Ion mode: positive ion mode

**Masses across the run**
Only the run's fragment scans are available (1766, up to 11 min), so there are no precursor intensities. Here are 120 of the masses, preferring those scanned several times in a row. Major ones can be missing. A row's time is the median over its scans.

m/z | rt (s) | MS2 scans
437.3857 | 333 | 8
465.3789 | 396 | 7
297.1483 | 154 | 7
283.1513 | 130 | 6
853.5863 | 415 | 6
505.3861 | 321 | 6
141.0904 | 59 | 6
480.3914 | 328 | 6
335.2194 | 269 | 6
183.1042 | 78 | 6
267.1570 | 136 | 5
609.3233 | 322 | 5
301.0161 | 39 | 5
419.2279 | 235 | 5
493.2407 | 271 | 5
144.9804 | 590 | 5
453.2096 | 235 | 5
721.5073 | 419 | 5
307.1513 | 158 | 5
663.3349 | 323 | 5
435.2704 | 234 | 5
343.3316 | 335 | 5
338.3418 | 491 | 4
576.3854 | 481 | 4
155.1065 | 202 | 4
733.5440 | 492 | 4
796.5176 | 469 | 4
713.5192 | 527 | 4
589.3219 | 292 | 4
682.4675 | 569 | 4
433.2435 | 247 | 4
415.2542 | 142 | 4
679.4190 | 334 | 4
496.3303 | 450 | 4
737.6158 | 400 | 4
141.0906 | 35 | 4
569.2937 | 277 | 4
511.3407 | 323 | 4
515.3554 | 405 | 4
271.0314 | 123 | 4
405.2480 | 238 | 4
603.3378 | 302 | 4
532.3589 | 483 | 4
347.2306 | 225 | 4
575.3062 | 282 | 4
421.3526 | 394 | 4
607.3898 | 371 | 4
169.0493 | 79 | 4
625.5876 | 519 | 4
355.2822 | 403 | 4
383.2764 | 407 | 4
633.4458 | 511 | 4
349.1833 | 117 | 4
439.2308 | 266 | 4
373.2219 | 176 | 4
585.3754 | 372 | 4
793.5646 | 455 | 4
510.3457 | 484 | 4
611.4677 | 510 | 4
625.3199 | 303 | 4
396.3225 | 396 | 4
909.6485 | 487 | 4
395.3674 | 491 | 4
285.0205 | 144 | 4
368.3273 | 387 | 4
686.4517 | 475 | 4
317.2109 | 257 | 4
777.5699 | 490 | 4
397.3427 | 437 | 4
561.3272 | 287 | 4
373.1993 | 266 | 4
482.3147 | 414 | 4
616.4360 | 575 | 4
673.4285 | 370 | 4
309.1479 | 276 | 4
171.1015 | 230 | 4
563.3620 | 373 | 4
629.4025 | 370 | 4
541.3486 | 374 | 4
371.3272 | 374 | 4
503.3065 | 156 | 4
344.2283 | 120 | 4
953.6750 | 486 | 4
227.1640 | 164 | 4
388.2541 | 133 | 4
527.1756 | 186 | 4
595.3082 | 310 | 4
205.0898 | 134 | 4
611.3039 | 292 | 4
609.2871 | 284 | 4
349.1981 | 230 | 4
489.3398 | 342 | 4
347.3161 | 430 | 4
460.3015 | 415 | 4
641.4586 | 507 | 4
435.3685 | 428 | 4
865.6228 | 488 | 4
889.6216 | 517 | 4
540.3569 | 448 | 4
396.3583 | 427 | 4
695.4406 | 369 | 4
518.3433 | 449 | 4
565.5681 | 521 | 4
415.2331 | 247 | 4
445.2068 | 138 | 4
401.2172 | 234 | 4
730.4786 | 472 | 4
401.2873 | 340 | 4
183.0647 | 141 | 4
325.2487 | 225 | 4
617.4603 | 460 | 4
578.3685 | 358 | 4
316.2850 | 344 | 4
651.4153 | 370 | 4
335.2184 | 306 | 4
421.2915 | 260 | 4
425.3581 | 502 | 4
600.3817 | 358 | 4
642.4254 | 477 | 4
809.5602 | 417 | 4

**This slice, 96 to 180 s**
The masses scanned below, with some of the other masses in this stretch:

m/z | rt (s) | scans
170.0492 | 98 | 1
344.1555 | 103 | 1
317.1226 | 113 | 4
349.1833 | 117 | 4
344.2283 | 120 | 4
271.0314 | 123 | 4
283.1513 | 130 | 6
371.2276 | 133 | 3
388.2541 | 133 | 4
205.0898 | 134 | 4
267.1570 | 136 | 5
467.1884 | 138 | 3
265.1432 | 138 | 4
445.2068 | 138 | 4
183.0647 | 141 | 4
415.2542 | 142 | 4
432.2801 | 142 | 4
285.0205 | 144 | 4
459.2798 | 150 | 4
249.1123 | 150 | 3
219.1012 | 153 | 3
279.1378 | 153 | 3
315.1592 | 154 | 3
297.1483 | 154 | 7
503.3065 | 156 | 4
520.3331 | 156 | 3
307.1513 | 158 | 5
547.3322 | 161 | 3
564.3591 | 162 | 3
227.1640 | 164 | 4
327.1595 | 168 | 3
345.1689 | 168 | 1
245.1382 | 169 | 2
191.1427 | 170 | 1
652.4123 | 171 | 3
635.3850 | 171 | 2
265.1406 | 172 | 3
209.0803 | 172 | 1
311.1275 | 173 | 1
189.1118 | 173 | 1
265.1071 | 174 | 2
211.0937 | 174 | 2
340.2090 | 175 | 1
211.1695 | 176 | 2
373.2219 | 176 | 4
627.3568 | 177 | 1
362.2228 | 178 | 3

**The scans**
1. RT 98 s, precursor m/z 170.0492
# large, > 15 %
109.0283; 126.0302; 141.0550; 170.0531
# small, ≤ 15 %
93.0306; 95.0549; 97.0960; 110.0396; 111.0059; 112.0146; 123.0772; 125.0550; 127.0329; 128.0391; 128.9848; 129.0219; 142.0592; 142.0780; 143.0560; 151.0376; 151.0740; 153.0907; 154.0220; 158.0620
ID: Formula: undetermined. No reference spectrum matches.

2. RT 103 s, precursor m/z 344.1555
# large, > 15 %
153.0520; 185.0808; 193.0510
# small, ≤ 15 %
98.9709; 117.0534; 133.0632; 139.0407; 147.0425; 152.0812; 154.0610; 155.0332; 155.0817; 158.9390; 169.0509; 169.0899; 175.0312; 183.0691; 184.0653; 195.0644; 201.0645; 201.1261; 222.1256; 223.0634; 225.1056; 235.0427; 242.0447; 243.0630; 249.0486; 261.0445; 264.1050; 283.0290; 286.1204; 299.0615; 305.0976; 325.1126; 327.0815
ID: Low-mass fragments fit 169.0509 C9H5N4+, 155.0817 C7H11N2O2+, 154.0610 C6H8N3O2+. Formula: undetermined. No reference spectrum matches.

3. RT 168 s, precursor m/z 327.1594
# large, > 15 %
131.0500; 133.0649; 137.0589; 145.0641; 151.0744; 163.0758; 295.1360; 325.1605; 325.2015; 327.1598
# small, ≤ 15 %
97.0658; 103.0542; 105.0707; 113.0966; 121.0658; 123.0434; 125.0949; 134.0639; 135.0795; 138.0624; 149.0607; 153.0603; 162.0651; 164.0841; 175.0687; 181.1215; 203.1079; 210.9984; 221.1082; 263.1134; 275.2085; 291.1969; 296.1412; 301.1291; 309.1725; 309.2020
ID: Composition C20H23O4+; not identified further. A better scan would help confirm this.
Annotated peaks: 327.1598 = precursor | 181.1215 = C11H17O2+ | 163.0758 = C10H11O2+ | 151.0744 = C9H11O2+ | 145.0641 = C10H9O+ | 137.0589 = C8H9O2+ | 135.0795 = C9H11O+ | 133.0649 = C9H9O+ | 131.0500 = C9H7O+ | 123.0434 = C7H7O2+ | 113.0966 = C7H13O+ | 105.0707 = C8H9+ | 103.0542 = C8H7+
Structure candidates for C20H26O6 [M+H-2H2O]+, most likely first: 24% Secoisolariciresinol, COc1cc(CC(CO)C(CO)Cc2ccc(O)c(OC)c2)ccc1O | 76% something else

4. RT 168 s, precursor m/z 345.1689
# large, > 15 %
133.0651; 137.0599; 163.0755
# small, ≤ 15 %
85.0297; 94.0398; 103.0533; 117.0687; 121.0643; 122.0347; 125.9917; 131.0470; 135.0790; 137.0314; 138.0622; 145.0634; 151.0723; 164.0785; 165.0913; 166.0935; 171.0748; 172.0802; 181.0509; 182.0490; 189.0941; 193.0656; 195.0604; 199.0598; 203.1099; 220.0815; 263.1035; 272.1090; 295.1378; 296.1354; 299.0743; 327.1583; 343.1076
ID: Composition C20H25O5+; not identified further. A better scan would help confirm this.
Annotated peaks: 327.1583 = C20H23O4+ loss of H2O | 163.0755 = C10H11O2+ | 137.0599 = C8H9O2+ | 133.0651 = C9H9O+ | 103.0533 = C8H7+
Structure candidates, most likely first: 9% Secoisolariciresinol, COc1cc(CC(CO)C(CO)Cc2ccc(O)c(OC)c2)ccc1O as [M+H-H2O]+ | 6% 3,4-Divanillyltetrahydrofuran, COc1cc(CC2COCC2Cc2ccc(O)c(OC)c2)ccc1O as [M+H]+ | 85% something else

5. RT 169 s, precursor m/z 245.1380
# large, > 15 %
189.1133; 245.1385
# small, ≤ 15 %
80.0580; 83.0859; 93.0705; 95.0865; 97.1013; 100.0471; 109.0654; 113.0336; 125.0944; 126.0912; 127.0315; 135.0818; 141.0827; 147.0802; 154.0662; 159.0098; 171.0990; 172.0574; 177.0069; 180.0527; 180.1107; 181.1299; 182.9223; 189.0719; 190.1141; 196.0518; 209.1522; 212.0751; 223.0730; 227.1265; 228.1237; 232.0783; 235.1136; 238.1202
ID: Composition C12H21O5+; not identified further. A better scan would help confirm this.

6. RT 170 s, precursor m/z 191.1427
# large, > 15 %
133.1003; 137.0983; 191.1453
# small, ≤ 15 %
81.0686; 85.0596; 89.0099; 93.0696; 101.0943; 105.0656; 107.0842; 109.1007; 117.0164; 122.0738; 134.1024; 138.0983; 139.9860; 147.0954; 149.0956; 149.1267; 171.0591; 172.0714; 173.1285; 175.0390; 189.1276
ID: Likely formula C13H18O ([M+H]+, ion C13H19O+).
Annotated peaks: 149.0956 = C10H13O+ loss of C3H6 | 133.1003 = C10H13+ loss of C3H6O | 109.1007 = C8H13+ loss of C5H6O | 93.0696 = C7H9+ loss of C6H10O
Structure candidates for C13H18O [M+H]+, most likely first: 13% 3-(4-Isopropylphenyl)isobutyraldehyde, CC(C=O)Cc1ccc(C(C)C)cc1 | 7% 4-(3,4,5-trimethylphenyl)butan-2-one, CC(=O)CCc1cc(C)c(C)c(C)c1 | 6% 4-(2,4,4-trimethylcyclohexa-1,5-dien-1-yl)but-3-en-2-one, CC(=O)C=CC1=C(C)CC(C)(C)C=C1 | 5% 4-(2,6,6-Trimethylcyclohexa-1,3-dienyl)but-3-en-2-one, CC(=O)C=CC1=C(C)C=CCC1(C)C | 69% something else

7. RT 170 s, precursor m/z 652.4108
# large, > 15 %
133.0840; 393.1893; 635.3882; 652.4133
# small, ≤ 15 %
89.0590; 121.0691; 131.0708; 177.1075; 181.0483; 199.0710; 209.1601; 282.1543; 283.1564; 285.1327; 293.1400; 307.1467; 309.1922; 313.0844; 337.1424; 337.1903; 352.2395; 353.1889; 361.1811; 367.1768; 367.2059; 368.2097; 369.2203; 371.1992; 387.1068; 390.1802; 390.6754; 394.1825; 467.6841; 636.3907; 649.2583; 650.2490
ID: Tentative composition C28H62NO15+. A better scan would help confirm this.

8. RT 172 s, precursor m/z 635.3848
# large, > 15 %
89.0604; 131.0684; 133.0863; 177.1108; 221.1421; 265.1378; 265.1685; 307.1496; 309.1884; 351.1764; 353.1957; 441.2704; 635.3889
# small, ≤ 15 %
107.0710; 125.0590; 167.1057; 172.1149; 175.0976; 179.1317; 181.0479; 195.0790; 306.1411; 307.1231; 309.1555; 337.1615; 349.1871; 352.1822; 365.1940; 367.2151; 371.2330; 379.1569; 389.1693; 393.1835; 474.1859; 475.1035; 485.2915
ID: Low-mass fragments fit 133.0863 C6H13O3+, 89.0604 C4H9O2+. Often a marker: 133.0863 (polyethylene glycol unit), 89.0604 (polyethylene glycol unit); isomers are possible. Formula: undetermined. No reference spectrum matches.

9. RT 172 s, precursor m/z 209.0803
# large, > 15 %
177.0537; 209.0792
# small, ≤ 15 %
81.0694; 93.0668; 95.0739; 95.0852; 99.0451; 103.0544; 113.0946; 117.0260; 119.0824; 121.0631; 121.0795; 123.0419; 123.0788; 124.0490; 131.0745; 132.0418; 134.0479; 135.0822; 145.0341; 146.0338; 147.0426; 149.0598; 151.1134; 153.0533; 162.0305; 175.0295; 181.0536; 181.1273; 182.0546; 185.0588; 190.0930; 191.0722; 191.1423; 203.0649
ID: Losses from the precursor: CH4O to 177.0537, C2H4O2 to 149.0598, C3H2O3 to 123.0788. Low-mass fragments fit 103.0544 C8H7+, 95.0852 C7H11+, 81.0694 C6H9+. Formula: undetermined. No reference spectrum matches.

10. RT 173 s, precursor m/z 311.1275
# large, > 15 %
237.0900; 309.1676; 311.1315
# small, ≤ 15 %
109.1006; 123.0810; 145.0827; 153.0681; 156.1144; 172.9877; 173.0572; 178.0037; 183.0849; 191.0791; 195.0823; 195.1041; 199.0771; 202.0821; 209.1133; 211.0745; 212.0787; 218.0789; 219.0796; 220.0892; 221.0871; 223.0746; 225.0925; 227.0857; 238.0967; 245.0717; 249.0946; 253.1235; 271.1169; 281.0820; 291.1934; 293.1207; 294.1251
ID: Likely formula C19H18O4 ([M+H]+, ion C19H19O4+). Some main peaks are unassigned, so the spectrum may be mixed.

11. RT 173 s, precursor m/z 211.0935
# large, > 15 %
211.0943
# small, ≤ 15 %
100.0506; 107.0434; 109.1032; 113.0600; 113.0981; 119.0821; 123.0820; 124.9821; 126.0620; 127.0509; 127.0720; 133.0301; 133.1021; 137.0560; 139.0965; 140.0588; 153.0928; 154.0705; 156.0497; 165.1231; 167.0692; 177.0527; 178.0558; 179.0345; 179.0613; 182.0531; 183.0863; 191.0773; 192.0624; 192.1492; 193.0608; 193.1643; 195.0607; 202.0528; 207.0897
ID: Tentative composition C9H16NaO4+. A better scan would help confirm this.

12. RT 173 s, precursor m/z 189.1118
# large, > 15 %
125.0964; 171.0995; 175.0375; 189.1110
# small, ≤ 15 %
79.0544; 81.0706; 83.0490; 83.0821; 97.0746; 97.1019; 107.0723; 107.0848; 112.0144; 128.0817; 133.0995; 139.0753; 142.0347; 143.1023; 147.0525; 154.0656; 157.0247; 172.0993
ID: Composition C9H17O4+; not identified further. A better scan would help confirm this.

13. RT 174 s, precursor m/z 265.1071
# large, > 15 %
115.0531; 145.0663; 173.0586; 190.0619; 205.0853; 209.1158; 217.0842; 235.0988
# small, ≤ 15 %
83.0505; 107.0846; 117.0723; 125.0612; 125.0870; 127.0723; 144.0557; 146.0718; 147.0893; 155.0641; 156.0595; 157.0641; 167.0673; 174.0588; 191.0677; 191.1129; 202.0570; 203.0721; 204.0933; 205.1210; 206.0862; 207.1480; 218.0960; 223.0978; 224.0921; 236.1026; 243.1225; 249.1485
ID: Composition C14H17O5+; not identified further. A better scan would help confirm this.

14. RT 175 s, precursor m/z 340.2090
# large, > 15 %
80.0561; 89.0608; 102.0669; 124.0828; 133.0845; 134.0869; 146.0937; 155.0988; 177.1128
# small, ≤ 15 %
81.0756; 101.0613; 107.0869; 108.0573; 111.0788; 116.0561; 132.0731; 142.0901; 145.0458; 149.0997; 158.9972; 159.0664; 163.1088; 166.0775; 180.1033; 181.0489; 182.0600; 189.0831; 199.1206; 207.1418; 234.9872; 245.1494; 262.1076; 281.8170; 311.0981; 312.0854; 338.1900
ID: Low-mass fragments fit 159.0664 C8H7N4+. Formula: undetermined. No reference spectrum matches.

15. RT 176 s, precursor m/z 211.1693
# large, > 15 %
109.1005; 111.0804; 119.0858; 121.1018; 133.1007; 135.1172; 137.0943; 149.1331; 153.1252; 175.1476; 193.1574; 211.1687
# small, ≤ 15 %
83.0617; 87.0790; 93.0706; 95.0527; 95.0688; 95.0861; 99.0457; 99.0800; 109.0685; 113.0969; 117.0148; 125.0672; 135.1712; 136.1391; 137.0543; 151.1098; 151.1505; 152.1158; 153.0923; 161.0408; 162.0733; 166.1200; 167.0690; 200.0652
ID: Likely formula C13H22O2 ([M+H]+, ion C13H23O2+). A better scan would help confirm this.
Annotated peaks: 211.1687 = precursor | 175.1476 = C13H19+ loss of 2 H2O | 149.1331 = C11H17+ loss of C2H6O2 | 135.1172 = C10H15+ loss of C3H8O2 | 133.1007 = C10H13+ | 121.1018 = C9H13+ loss of C4H10O2 | 113.0969 = C7H13O+ loss of C6H10O | 111.0804 = C7H11O+ | 109.1005 = C8H13+ | 99.0800 = C6H11O+ | 95.0861 = C7H11+ | 93.0706 = C7H9+

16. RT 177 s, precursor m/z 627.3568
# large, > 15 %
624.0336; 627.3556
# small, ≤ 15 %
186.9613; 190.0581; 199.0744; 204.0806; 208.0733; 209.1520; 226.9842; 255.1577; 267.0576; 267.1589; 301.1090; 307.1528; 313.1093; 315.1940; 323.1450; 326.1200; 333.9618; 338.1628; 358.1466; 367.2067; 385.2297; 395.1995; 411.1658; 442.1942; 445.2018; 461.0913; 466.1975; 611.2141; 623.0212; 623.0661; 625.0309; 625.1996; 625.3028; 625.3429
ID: Tentative composition C27H56NaO14+. Another ion of the same compound would help confirm this.

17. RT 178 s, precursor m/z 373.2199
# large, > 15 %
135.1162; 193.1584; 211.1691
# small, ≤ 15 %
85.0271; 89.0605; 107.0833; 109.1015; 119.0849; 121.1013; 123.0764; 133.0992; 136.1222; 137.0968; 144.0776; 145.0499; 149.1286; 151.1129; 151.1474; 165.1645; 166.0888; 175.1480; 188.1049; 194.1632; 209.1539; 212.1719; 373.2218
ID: Tentatively CC1=C(CCC(C)OC2OC(CO)C(O)C(O)C2O)C(C)(C)CC(=O)C1 or a related isomer (C19H32O7, [M+H]+). Likely class: Fatty Acyls.
Annotated peaks: 373.2218 = precursor | 211.1691 = C13H23O2+ | 193.1584 = C13H21O+ | 175.1480 = C13H19+ | 135.1162 = C10H15+ | 119.0849 = C9H11+ | 109.1015 = C8H13+

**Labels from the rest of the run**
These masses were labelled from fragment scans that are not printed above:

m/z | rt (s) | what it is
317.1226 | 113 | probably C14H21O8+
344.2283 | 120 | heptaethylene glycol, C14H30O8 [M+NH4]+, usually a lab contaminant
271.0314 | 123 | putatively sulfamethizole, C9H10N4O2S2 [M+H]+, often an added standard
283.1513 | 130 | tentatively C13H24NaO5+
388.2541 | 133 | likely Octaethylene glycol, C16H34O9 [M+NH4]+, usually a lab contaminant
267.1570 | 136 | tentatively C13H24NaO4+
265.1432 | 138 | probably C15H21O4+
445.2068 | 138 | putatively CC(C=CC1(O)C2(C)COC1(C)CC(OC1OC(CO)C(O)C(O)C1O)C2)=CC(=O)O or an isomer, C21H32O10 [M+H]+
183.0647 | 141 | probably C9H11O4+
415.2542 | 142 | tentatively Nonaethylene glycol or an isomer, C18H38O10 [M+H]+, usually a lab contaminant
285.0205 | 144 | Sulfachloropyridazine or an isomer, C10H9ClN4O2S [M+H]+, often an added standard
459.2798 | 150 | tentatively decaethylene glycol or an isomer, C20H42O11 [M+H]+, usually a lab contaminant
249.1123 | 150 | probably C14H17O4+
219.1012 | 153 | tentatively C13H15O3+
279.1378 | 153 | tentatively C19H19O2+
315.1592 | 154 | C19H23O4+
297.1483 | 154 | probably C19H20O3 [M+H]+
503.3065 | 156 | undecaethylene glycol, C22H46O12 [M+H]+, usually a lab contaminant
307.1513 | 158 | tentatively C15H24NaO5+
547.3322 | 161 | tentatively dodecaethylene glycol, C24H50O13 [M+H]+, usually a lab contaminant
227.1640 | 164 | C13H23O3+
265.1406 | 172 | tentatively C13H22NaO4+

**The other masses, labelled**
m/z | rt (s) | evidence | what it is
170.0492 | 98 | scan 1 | not assigned
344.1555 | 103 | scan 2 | not assigned
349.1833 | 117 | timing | probably [M+Na]+ of the molecule that gives 344.2283 (heptaethylene glycol), usually a lab contaminant
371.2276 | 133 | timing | probably [M+H]+ of the molecule that gives 388.2541 (likely Octaethylene glycol), usually a lab contaminant
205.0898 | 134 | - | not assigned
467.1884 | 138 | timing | probably [M+Na]+ of the molecule that gives 445.2068 (C21H32O10)
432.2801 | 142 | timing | probably [M+NH4]+ of the molecule that gives 415.2542 (tentatively Nonaethylene glycol or an isomer), usually a lab contaminant
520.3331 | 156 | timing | probably [M+NH4]+ of the molecule that gives 503.3065 (undecaethylene glycol), usually a lab contaminant
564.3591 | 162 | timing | probably [M+NH4]+ of the molecule that gives 547.3322 (tentatively dodecaethylene glycol), usually a lab contaminant
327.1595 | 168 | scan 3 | probably C20H23O4+
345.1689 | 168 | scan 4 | probably C20H25O5+
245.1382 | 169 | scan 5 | probably C12H21O5+
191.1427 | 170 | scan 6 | probably C13H18O [M+H]+
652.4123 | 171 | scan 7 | tentatively C28H62NO15+
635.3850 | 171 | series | likely an ethoxylated polymer, one of a series with steps of C2H4O
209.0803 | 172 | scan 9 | not assigned
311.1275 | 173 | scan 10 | probably C19H18O4 [M+H]+ (the spectrum may be mixed)
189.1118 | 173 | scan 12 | probably C9H17O4+
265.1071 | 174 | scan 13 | probably C14H17O5+
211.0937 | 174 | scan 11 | tentatively C9H16NaO4+
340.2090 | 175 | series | likely an ethoxylated polymer, one of a series with steps of C2H4O
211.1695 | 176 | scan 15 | probably C13H22O2 [M+H]+
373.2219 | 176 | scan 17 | tentatively CC1=C(CCC(C)OC2OC(CO)C(O)C(O)C2O)C(C)(C)CC(=O)C1 or an isomer, C19H32O7 [M+H]+
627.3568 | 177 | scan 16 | tentatively C27H56NaO14+
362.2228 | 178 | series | likely an ethoxylated polymer, one of a series with steps of C2H4O

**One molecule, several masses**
- At 120 s, 2 masses probably come from one molecule, heptaethylene glycol (C14H30O8), usually a lab contaminant: 344.2283 [M+NH4]+ and 349.1833 [M+Na]+.
- At 133 s, 2 masses probably come from one molecule, likely Octaethylene glycol (C16H34O9), usually a lab contaminant: 388.2541 [M+NH4]+ and 371.2276 [M+H]+.
- At 138 s, 2 masses probably come from one molecule, putatively CC(C=CC1(O)C2(C)COC1(C)CC(OC1OC(CO)C(O)C(O)C1O)C2)=CC(=O)O or an isomer (C21H32O10): 445.2068 [M+H]+ and 467.1884 [M+Na]+.
- At 142 s, 2 masses probably come from one molecule, tentatively Nonaethylene glycol or an isomer (C18H38O10), usually a lab contaminant: 415.2542 [M+H]+ and 432.2801 [M+NH4]+.
- At 156 s, 2 masses probably come from one molecule, undecaethylene glycol (C22H46O12), usually a lab contaminant: 503.3065 [M+H]+ and 520.3331 [M+NH4]+.
- At 161 s, 2 masses probably come from one molecule, tentatively dodecaethylene glycol (C24H50O13), usually a lab contaminant: 547.3322 [M+H]+ and 564.3591 [M+NH4]+.